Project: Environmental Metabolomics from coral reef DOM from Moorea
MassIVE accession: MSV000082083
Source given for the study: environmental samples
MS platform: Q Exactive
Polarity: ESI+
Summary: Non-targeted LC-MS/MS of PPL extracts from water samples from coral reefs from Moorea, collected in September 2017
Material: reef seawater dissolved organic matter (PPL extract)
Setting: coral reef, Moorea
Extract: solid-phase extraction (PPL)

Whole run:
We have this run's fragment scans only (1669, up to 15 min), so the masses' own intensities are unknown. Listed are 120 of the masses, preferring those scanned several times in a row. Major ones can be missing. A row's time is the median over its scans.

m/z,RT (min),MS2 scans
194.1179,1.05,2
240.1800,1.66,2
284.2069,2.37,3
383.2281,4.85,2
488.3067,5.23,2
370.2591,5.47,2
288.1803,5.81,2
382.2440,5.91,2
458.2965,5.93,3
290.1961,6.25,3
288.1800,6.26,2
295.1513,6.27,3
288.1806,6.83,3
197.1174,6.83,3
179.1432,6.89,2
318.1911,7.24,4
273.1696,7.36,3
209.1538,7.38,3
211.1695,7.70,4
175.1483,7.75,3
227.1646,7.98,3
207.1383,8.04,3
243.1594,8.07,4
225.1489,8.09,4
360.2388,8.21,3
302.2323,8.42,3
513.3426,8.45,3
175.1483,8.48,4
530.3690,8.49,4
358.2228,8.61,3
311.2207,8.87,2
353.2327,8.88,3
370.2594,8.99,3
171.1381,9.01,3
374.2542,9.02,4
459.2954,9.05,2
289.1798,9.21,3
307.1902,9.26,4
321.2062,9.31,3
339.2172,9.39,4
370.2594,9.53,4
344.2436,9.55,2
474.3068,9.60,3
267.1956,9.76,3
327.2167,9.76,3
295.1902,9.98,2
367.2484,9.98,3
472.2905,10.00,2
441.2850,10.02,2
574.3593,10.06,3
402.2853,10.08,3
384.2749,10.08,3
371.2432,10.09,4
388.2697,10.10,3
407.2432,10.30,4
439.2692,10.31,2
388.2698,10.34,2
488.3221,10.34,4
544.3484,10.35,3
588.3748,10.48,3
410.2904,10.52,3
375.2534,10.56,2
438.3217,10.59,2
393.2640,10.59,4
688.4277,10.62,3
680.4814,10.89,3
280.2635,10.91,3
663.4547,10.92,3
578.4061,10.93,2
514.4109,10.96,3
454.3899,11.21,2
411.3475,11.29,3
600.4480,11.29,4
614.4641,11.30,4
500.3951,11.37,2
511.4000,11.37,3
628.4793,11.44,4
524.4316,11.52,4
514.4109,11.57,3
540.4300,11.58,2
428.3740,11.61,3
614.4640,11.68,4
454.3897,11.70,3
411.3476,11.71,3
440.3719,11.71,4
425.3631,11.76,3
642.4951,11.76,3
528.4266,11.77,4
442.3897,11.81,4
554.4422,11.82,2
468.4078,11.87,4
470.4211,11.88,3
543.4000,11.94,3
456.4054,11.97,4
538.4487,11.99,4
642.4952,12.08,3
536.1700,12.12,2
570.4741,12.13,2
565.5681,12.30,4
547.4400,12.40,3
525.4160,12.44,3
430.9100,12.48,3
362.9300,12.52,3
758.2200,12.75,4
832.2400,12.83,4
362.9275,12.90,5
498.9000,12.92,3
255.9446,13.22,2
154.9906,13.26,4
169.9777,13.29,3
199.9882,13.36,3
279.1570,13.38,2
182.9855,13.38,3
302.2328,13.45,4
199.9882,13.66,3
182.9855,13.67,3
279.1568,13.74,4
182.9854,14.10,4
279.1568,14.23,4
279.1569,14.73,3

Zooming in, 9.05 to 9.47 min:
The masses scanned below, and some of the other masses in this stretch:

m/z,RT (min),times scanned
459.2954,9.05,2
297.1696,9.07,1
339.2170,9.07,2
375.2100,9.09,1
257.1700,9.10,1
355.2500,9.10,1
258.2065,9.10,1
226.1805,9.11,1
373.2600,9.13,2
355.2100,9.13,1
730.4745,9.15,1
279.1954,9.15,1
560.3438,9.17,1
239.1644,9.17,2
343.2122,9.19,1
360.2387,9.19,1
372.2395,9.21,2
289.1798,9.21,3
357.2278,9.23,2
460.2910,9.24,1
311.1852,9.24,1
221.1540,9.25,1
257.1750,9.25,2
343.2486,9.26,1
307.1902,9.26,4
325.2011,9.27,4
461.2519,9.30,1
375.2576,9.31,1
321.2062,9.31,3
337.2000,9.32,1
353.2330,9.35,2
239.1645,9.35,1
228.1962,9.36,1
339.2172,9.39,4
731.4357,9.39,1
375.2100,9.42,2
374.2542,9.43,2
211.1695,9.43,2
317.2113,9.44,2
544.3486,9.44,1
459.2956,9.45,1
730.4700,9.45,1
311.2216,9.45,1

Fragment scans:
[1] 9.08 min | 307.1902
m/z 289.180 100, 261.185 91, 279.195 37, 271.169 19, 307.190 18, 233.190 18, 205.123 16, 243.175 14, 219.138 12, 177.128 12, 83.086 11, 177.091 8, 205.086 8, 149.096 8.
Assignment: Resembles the [M+H]+ spectrum of Terrecyclic Acid (C=C1C(=O)CC2C3CCC(C(=O)O)C12CC3(C)C, m/z 249.1485); the precursor differs by +C3H6O. (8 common, 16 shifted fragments) Ion C18H27O4+, neutral C18H26O4. The link is tentative.
Assigned peaks:
m/z 177.091 C11H13O2+
m/z 177.128 C12H17O+
m/z 205.123 C13H17O2+
m/z 219.138 C14H19O2+ (C4H8O2 lost)
m/z 233.190 C16H25O+ (C2H2O3 lost)
m/z 243.175 C17H23O+ (CH2O2 + H2O lost)
m/z 261.185 C17H25O2+ (CH2O2 lost)
m/z 271.169 C18H23O2+ (2 H2O lost)
m/z 279.195 C17H27O3+ (CO lost)
m/z 289.180 C18H25O3+ (H2O lost)
m/z 307.190 C18H27O4+ precursor

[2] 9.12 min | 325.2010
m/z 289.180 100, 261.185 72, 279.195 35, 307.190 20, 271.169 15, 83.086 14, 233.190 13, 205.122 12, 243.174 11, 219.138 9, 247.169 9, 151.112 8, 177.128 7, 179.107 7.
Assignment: The ion is C18H29O5+. Confidence 1.00.
Assigned peaks:
m/z 83.086 C6H11+
m/z 177.128 C12H17O+
m/z 179.107 C11H15O2+
m/z 205.122 C13H17O2+
m/z 219.138 C14H19O2+
m/z 233.190 C16H25O+ (C2H4O4 lost)
m/z 243.174 C17H23O+
m/z 247.169 C16H23O2+ (C2H6O3 lost)
m/z 261.185 C17H25O2+ (CH2O2 + H2O lost)
m/z 271.169 C18H23O2+ (3 H2O lost)
m/z 279.195 C17H27O3+ (CH2O2 lost)
m/z 289.180 C18H25O3+ (2 H2O lost)
m/z 307.190 C18H27O4+ (H2O lost)

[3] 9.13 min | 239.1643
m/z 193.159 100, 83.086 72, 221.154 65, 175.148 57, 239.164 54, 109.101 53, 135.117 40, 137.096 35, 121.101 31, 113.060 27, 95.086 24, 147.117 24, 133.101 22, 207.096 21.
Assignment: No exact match. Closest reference: 5-hydroxyculmorin, CC1(C)C(O)CCC2(C)C3C(O)CC2(C)C(O)C31 ([M+H-H2O]+ 237.1849), shifted by +1.9793 (+O -CH2). 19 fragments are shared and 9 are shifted. Ion formula C14H23O3+. The link is tentative.
Assigned peaks:
m/z 83.086 C6H11+
m/z 95.086 C7H11+
m/z 109.101 C8H13+
m/z 113.060 C6H9O2+
m/z 133.101 C10H13+
m/z 137.096 C9H13O+
m/z 147.117 C11H15+ (C3H8O3 lost)
m/z 175.148 C13H19+ (CH2O2 + H2O lost)
m/z 193.159 C13H21O+ (CH2O2 lost)
m/z 221.154 C14H21O2+ (H2O lost)
m/z 239.164 C14H23O3+ precursor

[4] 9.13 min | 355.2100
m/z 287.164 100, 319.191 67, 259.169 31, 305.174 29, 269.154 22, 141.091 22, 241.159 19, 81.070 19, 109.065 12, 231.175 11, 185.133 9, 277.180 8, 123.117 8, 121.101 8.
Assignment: Best ion formula, uncertain: C19H31O6+. Another ion of the same compound would help confirm this. Confidence 0.76.
Assigned peaks:
m/z 81.070 C6H9+
m/z 109.065 C7H9O+
m/z 141.091 C8H13O2+
m/z 185.133 C14H17+
m/z 231.175 C16H23O+
m/z 241.159 C17H21O+
m/z 259.169 C17H23O2+
m/z 269.154 C18H21O2+
m/z 277.180 C17H25O3+ (C2H6O3 lost)
m/z 287.164 C18H23O3+
m/z 305.174 C18H25O4+
m/z 319.191 C19H27O4+ (2 H2O lost)

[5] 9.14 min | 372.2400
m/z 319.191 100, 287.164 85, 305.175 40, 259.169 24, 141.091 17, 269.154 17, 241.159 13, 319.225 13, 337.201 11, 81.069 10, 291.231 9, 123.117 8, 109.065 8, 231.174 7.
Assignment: Ion C19H34NO6+, likely [M+NH4]+ of C19H30O6; structure open. A better scan would help confirm this. Confidence 0.76.
Assigned peaks:
m/z 81.069 C6H9+
m/z 109.065 C7H9O+
m/z 141.091 C8H13O2+
m/z 231.174 C16H23O+
m/z 241.159 C17H21O+
m/z 259.169 C17H23O2+
m/z 269.154 C18H21O2+
m/z 287.164 C18H23O3+
m/z 305.175 C18H25O4+
m/z 319.191 C19H27O4+ (2 H2O + NH3 lost)
m/z 337.201 C19H29O5+ (H2O + NH3 lost)

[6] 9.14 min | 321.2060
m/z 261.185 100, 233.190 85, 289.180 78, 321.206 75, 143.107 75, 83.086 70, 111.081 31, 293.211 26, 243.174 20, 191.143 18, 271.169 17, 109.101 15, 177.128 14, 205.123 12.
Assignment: The ion is C19H29O4+. Confidence 0.99.
Assigned peaks:
m/z 83.086 C6H11+
m/z 109.101 C8H13+
m/z 111.081 C7H11O+
m/z 143.107 C8H15O2+
m/z 177.128 C12H17O+
m/z 191.143 C13H19O+
m/z 205.123 C13H17O2+
m/z 233.190 C16H25O+ (C3H4O3 lost)
m/z 243.174 C17H23O+ (C2H6O3 lost)
m/z 261.185 C17H25O2+ (C2H4O2 lost)
m/z 271.169 C18H23O2+
m/z 289.180 C18H25O3+ (CH4O lost)
m/z 293.211 C18H29O3+ (CO lost)
m/z 321.206 C19H29O4+ precursor

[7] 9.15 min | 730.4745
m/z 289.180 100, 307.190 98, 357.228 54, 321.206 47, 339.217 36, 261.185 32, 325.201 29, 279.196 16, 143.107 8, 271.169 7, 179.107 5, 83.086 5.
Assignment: Formula candidates: C38H68NO12+, score 0.65. Under C38H68NO12+: assigned ions: 357.228 C19H33O6+, 339.217 C19H31O5+, 325.201 C18H29O5+, 321.206 C19H29O4+, 307.190 C18H27O4+, 289.180 C18H25O3+, 279.196 C17H27O3+, 271.169 C18H23O2+, 261.185 C17H25O2+, 179.107 C11H15O2+, 143.107 C8H15O2+, 83.086 C6H11+.

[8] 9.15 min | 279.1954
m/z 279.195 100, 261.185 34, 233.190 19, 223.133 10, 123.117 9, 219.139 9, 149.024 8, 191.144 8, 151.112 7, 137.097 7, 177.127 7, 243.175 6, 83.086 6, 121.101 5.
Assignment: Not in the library, but it fragments like Valerenic acid (CC(=CC1CCC(C)C2CCC(C)=C12)C(=O)O) offset by +44.0262 = +C2H4O. 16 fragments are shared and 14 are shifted. So [M+H]+ of C17H26O3. Treat the relationship as a lead only.
Assigned peaks:
m/z 83.086 C6H11+
m/z 137.097 C9H13O+
m/z 177.127 C12H17O+
m/z 191.144 C13H19O+ (C4H8O2 lost)
m/z 219.139 C14H19O2+ (C3H8O lost)
m/z 223.133 C13H19O3+ (C4H8 lost)
m/z 233.190 C16H25O+ (CH2O2 lost)
m/z 243.175 C17H23O+ (2 H2O lost)
m/z 261.185 C17H25O2+ (H2O lost)
m/z 279.195 C17H27O3+ precursor

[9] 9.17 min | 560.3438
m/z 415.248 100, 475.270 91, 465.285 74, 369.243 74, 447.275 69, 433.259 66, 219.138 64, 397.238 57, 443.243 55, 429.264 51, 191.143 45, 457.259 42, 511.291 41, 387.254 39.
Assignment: Best ion formula, uncertain: C28H50NO10+. Confidence 0.81.
Assigned peaks:
m/z 191.143 C13H19O+
m/z 219.138 C14H19O2+
m/z 397.238 C25H33O4+
m/z 415.248 C25H35O5+
m/z 429.264 C26H37O5+
m/z 433.259 C25H37O6+
m/z 443.243 C26H35O6+
m/z 447.275 C26H39O6+
m/z 457.259 C27H37O6+
m/z 465.285 C26H41O7+
m/z 475.270 C27H39O7+
m/z 511.291 C27H43O9+

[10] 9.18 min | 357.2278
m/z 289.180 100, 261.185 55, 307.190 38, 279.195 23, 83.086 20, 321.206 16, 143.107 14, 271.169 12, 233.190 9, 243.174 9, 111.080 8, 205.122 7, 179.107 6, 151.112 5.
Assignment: Ion C19H33O6+, likely [M+H]+ of C19H32O6; structure open. Confidence 0.95.
Assigned peaks:
m/z 83.086 C6H11+
m/z 111.080 C7H11O+
m/z 143.107 C8H15O2+
m/z 179.107 C11H15O2+
m/z 233.190 C16H25O+
m/z 243.174 C17H23O+
m/z 261.185 C17H25O2+
m/z 271.169 C18H23O2+
m/z 279.195 C17H27O3+ (C2H6O3 lost)
m/z 289.180 C18H25O3+
m/z 307.190 C18H27O4+
m/z 321.206 C19H29O4+ (2 H2O lost)

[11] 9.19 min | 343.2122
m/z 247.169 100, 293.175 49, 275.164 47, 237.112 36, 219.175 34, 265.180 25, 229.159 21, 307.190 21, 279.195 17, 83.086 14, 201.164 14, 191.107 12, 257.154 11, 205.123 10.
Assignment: The ion is C18H31O6+. Another ion of the same compound would help confirm this. Confidence 0.93.
Assigned peaks:
m/z 83.086 C6H11+
m/z 201.164 C15H21+
m/z 219.175 C15H23O+
m/z 229.159 C16H21O+
m/z 247.169 C16H23O2+
m/z 257.154 C17H21O2+
m/z 265.180 C16H25O3+ (C2H6O3 lost)
m/z 275.164 C17H23O3+
m/z 279.195 C17H27O3+ (CH2O2 + H2O lost)
m/z 293.175 C17H25O4+
m/z 307.190 C18H27O4+ (2 H2O lost)

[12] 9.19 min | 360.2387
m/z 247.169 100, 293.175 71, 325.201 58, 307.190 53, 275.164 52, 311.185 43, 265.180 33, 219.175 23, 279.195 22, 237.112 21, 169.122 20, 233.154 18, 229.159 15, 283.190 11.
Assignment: The ion is C18H34NO6+. Confidence 1.00.
Assigned peaks:
m/z 169.122 C10H17O2+
m/z 219.175 C15H23O+
m/z 229.159 C16H21O+
m/z 233.154 C15H21O2+
m/z 247.169 C16H23O2+
m/z 265.180 C16H25O3+
m/z 275.164 C17H23O3+
m/z 279.195 C17H27O3+
m/z 283.190 C16H27O4+ (C2H7NO2 lost)
m/z 293.175 C17H25O4+
m/z 307.190 C18H27O4+ (2 H2O + NH3 lost)
m/z 311.185 C17H27O5+
m/z 325.201 C18H29O5+ (H2O + NH3 lost)

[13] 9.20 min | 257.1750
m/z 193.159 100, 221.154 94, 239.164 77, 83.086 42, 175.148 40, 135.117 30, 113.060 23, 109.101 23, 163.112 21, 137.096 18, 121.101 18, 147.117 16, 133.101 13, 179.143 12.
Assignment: Ion C14H25O4+, likely [M+H]+ of C14H24O4; structure open. Confidence 0.96.
Assigned peaks:
m/z 83.086 C6H11+
m/z 109.101 C8H13+
m/z 113.060 C6H9O2+
m/z 133.101 C10H13+
m/z 137.096 C9H13O+
m/z 147.117 C11H15+
m/z 163.112 C11H15O+
m/z 175.148 C13H19+
m/z 179.143 C12H19O+ (C2H6O3 lost)
m/z 193.159 C13H21O+ (CH2O2 + H2O lost)
m/z 221.154 C14H21O2+ (2 H2O lost)
m/z 239.164 C14H23O3+ (H2O lost)

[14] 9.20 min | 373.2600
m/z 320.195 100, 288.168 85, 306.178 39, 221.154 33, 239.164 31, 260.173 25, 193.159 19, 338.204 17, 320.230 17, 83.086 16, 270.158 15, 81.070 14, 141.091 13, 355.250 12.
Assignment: Mass differences fit H2O to 355.250. By mass alone: 141.091 C8H13O2+, 83.086 C6H11+, 81.070 C6H9+.

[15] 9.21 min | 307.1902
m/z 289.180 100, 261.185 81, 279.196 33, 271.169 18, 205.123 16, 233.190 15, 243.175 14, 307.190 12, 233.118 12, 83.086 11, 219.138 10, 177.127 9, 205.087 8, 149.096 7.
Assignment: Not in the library, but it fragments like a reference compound (CC(C(=O)O)=C1CCC2(C)CCC(=O)C(C)C2C1=O) offset by +42.0470 = +C3H6. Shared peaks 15, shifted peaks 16. Formula C18H26O4, [M+H]+. The link is tentative.
Assigned peaks:
m/z 149.096 C10H13O+
m/z 177.127 C12H17O+
m/z 205.123 C13H17O2+
m/z 219.138 C14H19O2+ (C4H8O2 lost)
m/z 233.190 C16H25O+ (C2H2O3 lost)
m/z 243.175 C17H23O+ (CH2O2 + H2O lost)
m/z 261.185 C17H25O2+ (CH2O2 lost)
m/z 271.169 C18H23O2+ (2 H2O lost)
m/z 279.196 C17H27O3+ (CO lost)
m/z 289.180 C18H25O3+ (H2O lost)
m/z 307.190 C18H27O4+ precursor

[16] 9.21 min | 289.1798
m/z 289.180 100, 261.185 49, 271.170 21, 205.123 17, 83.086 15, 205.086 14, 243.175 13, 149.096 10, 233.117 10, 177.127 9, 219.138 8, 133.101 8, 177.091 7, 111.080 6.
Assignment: Appears at about the same time as scan 1, and the two masses fit one molecule, C18H26O4, as [M+H]+ there and [M+H-H2O]+ here. That would make the ion C18H25O3+.
Assigned peaks:
m/z 83.086 C6H11+
m/z 111.080 C7H11O+
m/z 133.101 C10H13+
m/z 149.096 C10H13O+
m/z 177.091 C11H13O2+
m/z 177.127 C12H17O+
m/z 205.086 C12H13O3+ (C6H12 lost)
m/z 205.123 C13H17O2+ (C5H8O lost)
m/z 219.138 C14H19O2+ (C4H6O lost)
m/z 233.117 C14H17O3+ (C4H8 lost)
m/z 243.175 C17H23O+ (CH2O2 lost)
m/z 261.185 C17H25O2+ (CO lost)
m/z 271.170 C18H23O2+ (H2O lost)
m/z 289.180 C18H25O3+ precursor

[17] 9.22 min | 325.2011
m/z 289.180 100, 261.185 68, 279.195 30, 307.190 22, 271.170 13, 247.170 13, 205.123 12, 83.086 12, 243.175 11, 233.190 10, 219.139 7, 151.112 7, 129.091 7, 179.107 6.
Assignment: The ion is C18H29O5+. Confidence 1.00.
Assigned peaks:
m/z 83.086 C6H11+
m/z 129.091 C7H13O2+
m/z 179.107 C11H15O2+
m/z 205.123 C13H17O2+
m/z 219.139 C14H19O2+
m/z 233.190 C16H25O+ (C2H4O4 lost)
m/z 243.175 C17H23O+
m/z 247.170 C16H23O2+ (C2H6O3 lost)
m/z 261.185 C17H25O2+ (CH2O2 + H2O lost)
m/z 271.170 C18H23O2+ (3 H2O lost)
m/z 279.195 C17H27O3+ (CH2O2 lost)
m/z 289.180 C18H25O3+ (2 H2O lost)
m/z 307.190 C18H27O4+ (H2O lost)

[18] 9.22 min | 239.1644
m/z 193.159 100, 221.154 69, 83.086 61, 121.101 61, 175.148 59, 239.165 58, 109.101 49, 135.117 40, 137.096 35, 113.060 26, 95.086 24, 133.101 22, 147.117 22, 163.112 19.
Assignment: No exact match. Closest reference: 5-hydroxyculmorin, CC1(C)C(O)CCC2(C)C3C(O)CC2(C)C(O)C31 ([M+H-H2O]+ 237.1849), shifted by +1.9793 (+O -CH2). (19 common, 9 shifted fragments) That gives C14H23O3+. Treat the relationship as a lead only.
Assigned peaks:
m/z 83.086 C6H11+
m/z 95.086 C7H11+
m/z 109.101 C8H13+
m/z 113.060 C6H9O2+
m/z 133.101 C10H13+
m/z 137.096 C9H13O+
m/z 147.117 C11H15+ (C3H8O3 lost)
m/z 163.112 C11H15O+ (C3H8O2 lost)
m/z 175.148 C13H19+ (CH2O2 + H2O lost)
m/z 193.159 C13H21O+ (CH2O2 lost)
m/z 221.154 C14H21O2+ (H2O lost)
m/z 239.165 C14H23O3+ precursor

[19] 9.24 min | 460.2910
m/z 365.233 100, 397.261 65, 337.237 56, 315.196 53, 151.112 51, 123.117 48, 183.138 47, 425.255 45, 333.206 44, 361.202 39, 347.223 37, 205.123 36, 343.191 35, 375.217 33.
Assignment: Best ion formula, uncertain: C23H42NO8+. Confidence 0.89.
Structure candidates for C23H38O8 [M+NH4]+, most likely first:
C=C(C(=O)OC)C1CCC(C)(O)C2CCC(C)(O2)C(OC(C)=O)CCC(C)(O)C(O)C1, p=0.14
not listed, p=0.86
Assigned peaks:
m/z 183.138 C11H19O2+
m/z 205.123 C13H17O2+
m/z 315.196 C20H27O3+
m/z 333.206 C20H29O4+
m/z 337.237 C20H33O4+
m/z 343.191 C21H27O4+
m/z 347.223 C21H31O4+
m/z 361.202 C21H29O5+
m/z 365.233 C21H33O5+
m/z 375.217 C22H31O5+
m/z 397.261 C22H37O6+ (CH5NO2 lost)
m/z 425.255 C23H37O7+ (H2O + NH3 lost)

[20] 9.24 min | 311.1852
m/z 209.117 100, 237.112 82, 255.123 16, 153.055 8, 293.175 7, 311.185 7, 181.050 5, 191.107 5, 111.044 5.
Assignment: Best ion formula, uncertain: C17H27O5+. Confidence 0.83.
Assigned peaks:
m/z 111.044 C6H7O2+
m/z 153.055 C8H9O3+
m/z 181.050 C9H9O4+
m/z 191.107 C12H15O2+
m/z 209.117 C12H17O3+
m/z 237.112 C13H17O4+ (C4H10O lost)
m/z 255.123 C13H19O5+ (C4H8 lost)
m/z 293.175 C17H25O4+ (H2O lost)
m/z 311.185 C17H27O5+ precursor

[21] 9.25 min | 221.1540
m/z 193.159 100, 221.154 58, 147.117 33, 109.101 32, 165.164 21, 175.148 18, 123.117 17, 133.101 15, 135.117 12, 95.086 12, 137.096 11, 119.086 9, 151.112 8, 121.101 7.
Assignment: The ion is C14H21O2+. Confidence 1.00.
Assigned peaks:
m/z 95.086 C7H11+
m/z 109.101 C8H13+
m/z 119.086 C9H11+
m/z 133.101 C10H13+ (C4H8O2 lost)
m/z 137.096 C9H13O+ (C5H8O lost)
m/z 147.117 C11H15+ (C3H6O2 lost)
m/z 165.164 C12H21+ (C2O2 lost)
m/z 175.148 C13H19+ (CH2O2 lost)
m/z 193.159 C13H21O+ (CO lost)
m/z 221.154 C14H21O2+ precursor

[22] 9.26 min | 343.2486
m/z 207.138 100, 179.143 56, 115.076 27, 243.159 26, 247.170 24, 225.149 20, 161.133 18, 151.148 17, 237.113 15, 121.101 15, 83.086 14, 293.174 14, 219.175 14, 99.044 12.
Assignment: Best ion formula, uncertain: C19H35O5+. Confidence 0.57.
Structure candidates for C19H34O5 [M+H]+, most likely first:
CC(C)(O)C(=O)C1(C)CCC(C(=O)OCCCCCCO)C1(C)C, p=0.10
C=C(C)C(CC)OC(=O)CC(O)C(C)(C)C(=O)C(C)C(O)C(C)C, p=0.04
not listed, p=0.86
Assigned peaks:
m/z 83.086 C6H11+
m/z 99.044 C5H7O2+
m/z 115.076 C6H11O2+
m/z 151.148 C11H19+
m/z 161.133 C12H17+
m/z 179.143 C12H19O+
m/z 225.149 C13H21O3+
m/z 243.159 C13H23O4+
m/z 247.170 C16H23O2+

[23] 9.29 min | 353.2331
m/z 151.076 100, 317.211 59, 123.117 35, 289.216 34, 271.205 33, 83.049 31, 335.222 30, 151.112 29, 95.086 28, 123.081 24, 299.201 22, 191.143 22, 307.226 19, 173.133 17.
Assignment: The ion is C20H33O5+. Confidence 1.00.
Assigned peaks:
m/z 83.049 C5H7O+
m/z 95.086 C7H11+
m/z 123.081 C8H11O+
m/z 151.076 C9H11O2+
m/z 173.133 C13H17+
m/z 191.143 C13H19O+
m/z 271.205 C19H27O+
m/z 289.216 C19H29O2+ (CH2O2 + H2O lost)
m/z 299.201 C20H27O2+ (3 H2O lost)
m/z 307.226 C19H31O3+ (CH2O2 lost)
m/z 317.211 C20H29O3+ (2 H2O lost)
m/z 335.222 C20H31O4+ (H2O lost)

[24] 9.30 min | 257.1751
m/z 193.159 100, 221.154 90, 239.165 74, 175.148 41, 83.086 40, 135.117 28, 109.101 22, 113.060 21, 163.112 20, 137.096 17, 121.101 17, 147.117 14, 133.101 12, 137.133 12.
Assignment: Ion C14H25O4+, likely [M+H]+ of C14H24O4; structure open. Confidence 0.88. Likely class: Fatty Acyls.
Assigned peaks:
m/z 83.086 C6H11+
m/z 109.101 C8H13+
m/z 113.060 C6H9O2+
m/z 133.101 C10H13+
m/z 137.096 C9H13O+
m/z 137.133 C10H17+
m/z 147.117 C11H15+
m/z 163.112 C11H15O+
m/z 175.148 C13H19+
m/z 193.159 C13H21O+ (CH2O2 + H2O lost)
m/z 221.154 C14H21O2+ (2 H2O lost)
m/z 239.165 C14H23O3+ (H2O lost)

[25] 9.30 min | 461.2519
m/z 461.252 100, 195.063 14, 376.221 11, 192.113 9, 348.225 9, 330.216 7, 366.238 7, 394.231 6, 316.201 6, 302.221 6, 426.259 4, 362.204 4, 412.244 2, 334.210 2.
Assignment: No confident match or formula.

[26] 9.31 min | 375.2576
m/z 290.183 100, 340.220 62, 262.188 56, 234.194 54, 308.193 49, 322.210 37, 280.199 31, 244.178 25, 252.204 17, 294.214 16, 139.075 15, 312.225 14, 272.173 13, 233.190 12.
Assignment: The ion is C19H36NO6+. The selected precursor is its M+1 isotope peak.

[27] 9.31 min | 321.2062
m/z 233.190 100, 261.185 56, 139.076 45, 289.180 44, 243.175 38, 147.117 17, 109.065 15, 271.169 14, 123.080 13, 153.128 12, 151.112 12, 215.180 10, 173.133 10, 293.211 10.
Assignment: The ion is C19H29O4+. Confidence 1.00.
Assigned peaks:
m/z 109.065 C7H9O+
m/z 123.080 C8H11O+
m/z 139.076 C8H11O2+
m/z 147.117 C11H15+
m/z 153.128 C10H17O+
m/z 173.133 C13H17+
m/z 215.180 C16H23+
m/z 233.190 C16H25O+ (C3H4O3 lost)
m/z 243.175 C17H23O+ (C2H6O3 lost)
m/z 261.185 C17H25O2+ (C2H4O2 lost)
m/z 271.169 C18H23O2+
m/z 289.180 C18H25O3+ (CH4O lost)
m/z 293.211 C18H29O3+ (CO lost)

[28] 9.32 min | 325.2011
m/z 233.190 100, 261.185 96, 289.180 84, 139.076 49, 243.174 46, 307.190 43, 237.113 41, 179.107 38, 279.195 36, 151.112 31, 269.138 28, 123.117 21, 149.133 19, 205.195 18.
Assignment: The ion is C18H29O5+. Confidence 1.00.
Assigned peaks:
m/z 139.076 C8H11O2+
m/z 149.133 C11H17+
m/z 179.107 C11H15O2+
m/z 205.195 C15H25+
m/z 233.190 C16H25O+ (C2H4O4 lost)
m/z 237.113 C13H17O4+ (C5H12O lost)
m/z 243.174 C17H23O+
m/z 261.185 C17H25O2+ (CH2O2 + H2O lost)
m/z 269.138 C14H21O5+ (C4H8 lost)
m/z 279.195 C17H27O3+ (CH2O2 lost)
m/z 289.180 C18H25O3+ (2 H2O lost)
m/z 307.190 C18H27O4+ (H2O lost)

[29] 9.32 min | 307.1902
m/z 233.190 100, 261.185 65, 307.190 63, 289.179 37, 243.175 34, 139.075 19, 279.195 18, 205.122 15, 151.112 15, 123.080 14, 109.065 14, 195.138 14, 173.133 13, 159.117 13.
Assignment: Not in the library, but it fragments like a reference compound (CC(C(=O)O)=C1CCC2(C)CCC(=O)C(C)C2C1=O) offset by +42.0470 = +C3H6. 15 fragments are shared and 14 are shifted. Ion C18H27O4+, neutral C18H26O4. The scaffold is a hypothesis.
Assigned peaks:
m/z 109.065 C7H9O+
m/z 123.080 C8H11O+
m/z 159.117 C12H15+
m/z 173.133 C13H17+
m/z 205.122 C13H17O2+
m/z 233.190 C16H25O+ (C2H2O3 lost)
m/z 243.175 C17H23O+ (CH2O2 + H2O lost)
m/z 261.185 C17H25O2+ (CH2O2 lost)
m/z 279.195 C17H27O3+ (CO lost)
m/z 289.179 C18H25O3+ (H2O lost)
m/z 307.190 C18H27O4+ precursor

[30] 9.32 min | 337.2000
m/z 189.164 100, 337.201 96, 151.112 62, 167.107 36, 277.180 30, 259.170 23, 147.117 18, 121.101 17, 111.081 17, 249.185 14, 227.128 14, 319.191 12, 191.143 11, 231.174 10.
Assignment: Best ion formula, uncertain: C19H29O5+. Confidence 0.79.
Assigned peaks:
m/z 111.081 C7H11O+
m/z 147.117 C11H15+
m/z 167.107 C10H15O2+
m/z 189.164 C14H21+
m/z 191.143 C13H19O+
m/z 227.128 C12H19O4+
m/z 231.174 C16H23O+
m/z 249.185 C16H25O2+ (C3H4O3 lost)
m/z 259.170 C17H23O2+ (C2H6O3 lost)
m/z 277.180 C17H25O3+ (C2H4O2 lost)
m/z 319.191 C19H27O4+ (H2O lost)
m/z 337.201 C19H29O5+ precursor

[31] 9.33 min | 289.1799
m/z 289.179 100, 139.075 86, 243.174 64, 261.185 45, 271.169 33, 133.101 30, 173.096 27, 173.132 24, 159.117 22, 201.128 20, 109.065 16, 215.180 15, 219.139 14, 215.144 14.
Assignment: This mass peaks at the same time as that of scan 1, and together they fit one molecule, C18H26O4, as [M+H]+ there and [M+H-H2O]+ here. The ion is then C18H25O3+.
Assigned peaks:
m/z 109.065 C7H9O+
m/z 133.101 C10H13+
m/z 139.075 C8H11O2+
m/z 159.117 C12H15+
m/z 173.096 C12H13O+
m/z 173.132 C13H17+
m/z 201.128 C14H17O+ (C4H8O2 lost)
m/z 215.144 C15H19O+ (C3H6O2 lost)
m/z 215.180 C16H23+ (C2H2O3 lost)
m/z 219.139 C14H19O2+ (C4H6O lost)
m/z 243.174 C17H23O+ (CH2O2 lost)
m/z 261.185 C17H25O2+ (CO lost)
m/z 271.169 C18H23O2+ (H2O lost)
m/z 289.179 C18H25O3+ precursor

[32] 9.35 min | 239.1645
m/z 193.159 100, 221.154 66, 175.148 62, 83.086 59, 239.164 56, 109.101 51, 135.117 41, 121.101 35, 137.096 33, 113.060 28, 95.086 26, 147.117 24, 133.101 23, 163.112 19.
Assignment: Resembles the [M+H-H2O]+ spectrum of 5-hydroxyculmorin (CC1(C)C(O)CCC2(C)C3C(O)CC2(C)C(O)C31, m/z 237.1849); the precursor differs by +O -CH2. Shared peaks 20, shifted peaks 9. Ion formula C14H23O3+. The formula is firmer than the structure.
Assigned peaks:
m/z 83.086 C6H11+
m/z 95.086 C7H11+
m/z 109.101 C8H13+
m/z 113.060 C6H9O2+
m/z 133.101 C10H13+
m/z 137.096 C9H13O+
m/z 147.117 C11H15+ (C3H8O3 lost)
m/z 163.112 C11H15O+ (C3H8O2 lost)
m/z 175.148 C13H19+ (CH2O2 + H2O lost)
m/z 193.159 C13H21O+ (CH2O2 lost)
m/z 221.154 C14H21O2+ (H2O lost)
m/z 239.164 C14H23O3+ precursor

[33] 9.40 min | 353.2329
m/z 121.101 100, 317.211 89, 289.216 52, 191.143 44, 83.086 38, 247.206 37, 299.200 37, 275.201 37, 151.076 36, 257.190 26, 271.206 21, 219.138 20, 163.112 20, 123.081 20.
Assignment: The ion is C20H33O5+. Confidence 1.00.
Assigned peaks:
m/z 83.086 C6H11+
m/z 123.081 C8H11O+
m/z 151.076 C9H11O2+
m/z 163.112 C11H15O+
m/z 191.143 C13H19O+
m/z 219.138 C14H19O2+
m/z 247.206 C17H27O+
m/z 257.190 C18H25O+
m/z 271.206 C19H27O+
m/z 275.201 C18H27O2+ (C2H6O3 lost)
m/z 289.216 C19H29O2+ (CH2O2 + H2O lost)
m/z 299.200 C20H27O2+ (3 H2O lost)
m/z 317.211 C20H29O3+ (2 H2O lost)

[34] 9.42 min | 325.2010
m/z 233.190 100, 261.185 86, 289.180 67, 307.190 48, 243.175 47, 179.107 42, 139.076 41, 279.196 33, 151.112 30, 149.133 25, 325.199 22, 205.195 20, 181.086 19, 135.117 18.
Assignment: The ion is C18H29O5+. Confidence 1.00.
Assigned peaks:
m/z 139.076 C8H11O2+
m/z 149.133 C11H17+
m/z 179.107 C11H15O2+
m/z 181.086 C10H13O3+
m/z 205.195 C15H25+
m/z 233.190 C16H25O+ (C2H4O4 lost)
m/z 243.175 C17H23O+
m/z 261.185 C17H25O2+ (CH2O2 + H2O lost)
m/z 279.196 C17H27O3+ (CH2O2 lost)
m/z 289.180 C18H25O3+ (2 H2O lost)
m/z 307.190 C18H27O4+ (H2O lost)
m/z 325.199 C18H29O5+ precursor

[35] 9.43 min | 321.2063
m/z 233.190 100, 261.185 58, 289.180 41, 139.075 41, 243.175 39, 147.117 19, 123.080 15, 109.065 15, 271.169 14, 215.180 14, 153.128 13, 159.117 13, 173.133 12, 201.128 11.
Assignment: The ion is C19H29O4+. Confidence 1.00.
Assigned peaks:
m/z 109.065 C7H9O+
m/z 123.080 C8H11O+
m/z 139.075 C8H11O2+
m/z 147.117 C11H15+
m/z 153.128 C10H17O+
m/z 159.117 C12H15+
m/z 173.133 C13H17+
m/z 201.128 C14H17O+
m/z 215.180 C16H23+
m/z 233.190 C16H25O+ (C3H4O3 lost)
m/z 243.175 C17H23O+ (C2H6O3 lost)
m/z 261.185 C17H25O2+ (C2H4O2 lost)
m/z 271.169 C18H23O2+
m/z 289.180 C18H25O3+ (CH4O lost)

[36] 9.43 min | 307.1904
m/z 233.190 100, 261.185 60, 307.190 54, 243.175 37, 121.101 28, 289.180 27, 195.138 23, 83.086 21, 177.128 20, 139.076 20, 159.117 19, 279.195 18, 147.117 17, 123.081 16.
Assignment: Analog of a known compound (CC(C(=O)O)=C1CCC2(C)CCC(=O)C(C)C2C1=O); mass difference +42.0470, +C3H6. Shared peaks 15, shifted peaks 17. Formula C18H26O4, [M+H]+. The scaffold is a hypothesis.
Assigned peaks:
m/z 123.081 C8H11O+
m/z 147.117 C11H15+
m/z 159.117 C12H15+
m/z 177.128 C12H17O+
m/z 233.190 C16H25O+ (C2H2O3 lost)
m/z 243.175 C17H23O+ (CH2O2 + H2O lost)
m/z 261.185 C17H25O2+ (CH2O2 lost)
m/z 279.195 C17H27O3+ (CO lost)
m/z 289.180 C18H25O3+ (H2O lost)
m/z 307.190 C18H27O4+ precursor

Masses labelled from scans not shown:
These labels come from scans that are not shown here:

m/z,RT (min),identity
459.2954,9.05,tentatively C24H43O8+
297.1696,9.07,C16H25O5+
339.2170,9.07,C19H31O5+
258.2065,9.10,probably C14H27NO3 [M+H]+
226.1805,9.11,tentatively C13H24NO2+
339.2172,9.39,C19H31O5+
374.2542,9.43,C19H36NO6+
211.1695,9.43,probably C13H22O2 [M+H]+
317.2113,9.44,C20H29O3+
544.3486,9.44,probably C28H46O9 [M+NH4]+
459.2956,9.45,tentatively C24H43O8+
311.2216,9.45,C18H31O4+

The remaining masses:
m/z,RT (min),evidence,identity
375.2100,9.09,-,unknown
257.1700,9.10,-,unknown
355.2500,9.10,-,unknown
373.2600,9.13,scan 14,unknown
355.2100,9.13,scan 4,tentatively C19H31O6+
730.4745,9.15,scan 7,unknown
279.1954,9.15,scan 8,probably C17H26O3 [M+H]+
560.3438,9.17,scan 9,tentatively C28H50NO10+
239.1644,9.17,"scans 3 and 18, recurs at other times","C14H23O3+ (perhaps background, or a peak's tail)"
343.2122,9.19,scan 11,probably C18H31O6+
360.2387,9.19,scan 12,C18H34NO6+
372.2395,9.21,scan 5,probably C19H30O6 [M+NH4]+
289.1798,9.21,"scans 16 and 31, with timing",probably [M+H-H2O]+ of the molecule that gives 307.1902 (C18H26O4)
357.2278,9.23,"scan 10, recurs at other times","probably C19H32O6 [M+H]+ (perhaps background, or a peak's tail)"
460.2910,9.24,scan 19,tentatively C23H42NO8+
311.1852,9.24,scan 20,tentatively C17H27O5+
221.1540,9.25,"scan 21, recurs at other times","C14H21O2+ (perhaps background, or a peak's tail)"
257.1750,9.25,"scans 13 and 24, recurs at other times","probably C14H24O4 [M+H]+ (perhaps background, or a peak's tail)"
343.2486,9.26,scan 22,tentatively C19H35O5+
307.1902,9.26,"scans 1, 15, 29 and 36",probably C18H26O4 [M+H]+
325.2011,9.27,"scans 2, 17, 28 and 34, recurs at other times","C18H29O5+ (perhaps background, or a peak's tail)"
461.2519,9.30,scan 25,unknown
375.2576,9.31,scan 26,perhaps an isotope peak of C19H36NO6+
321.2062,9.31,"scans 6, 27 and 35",C19H29O4+
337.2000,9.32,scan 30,tentatively C19H29O5+
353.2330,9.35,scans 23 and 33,C20H33O5+
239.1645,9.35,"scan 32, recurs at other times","C14H23O3+ (perhaps background, or a peak's tail)"
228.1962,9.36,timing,probably [M+NH4]+ of the molecule that gives 211.1695 (C13H22O2)
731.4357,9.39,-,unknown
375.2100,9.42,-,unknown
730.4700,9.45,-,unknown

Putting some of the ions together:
- At 9.26 min, 2 masses probably come from one molecule, C18H26O4: 307.1902 [M+H]+ and 289.1798 [M+H-H2O]+.
- At 9.43 min, 2 masses probably come from one molecule, C13H22O2: 211.1695 [M+H]+ and 228.1962 [M+NH4]+.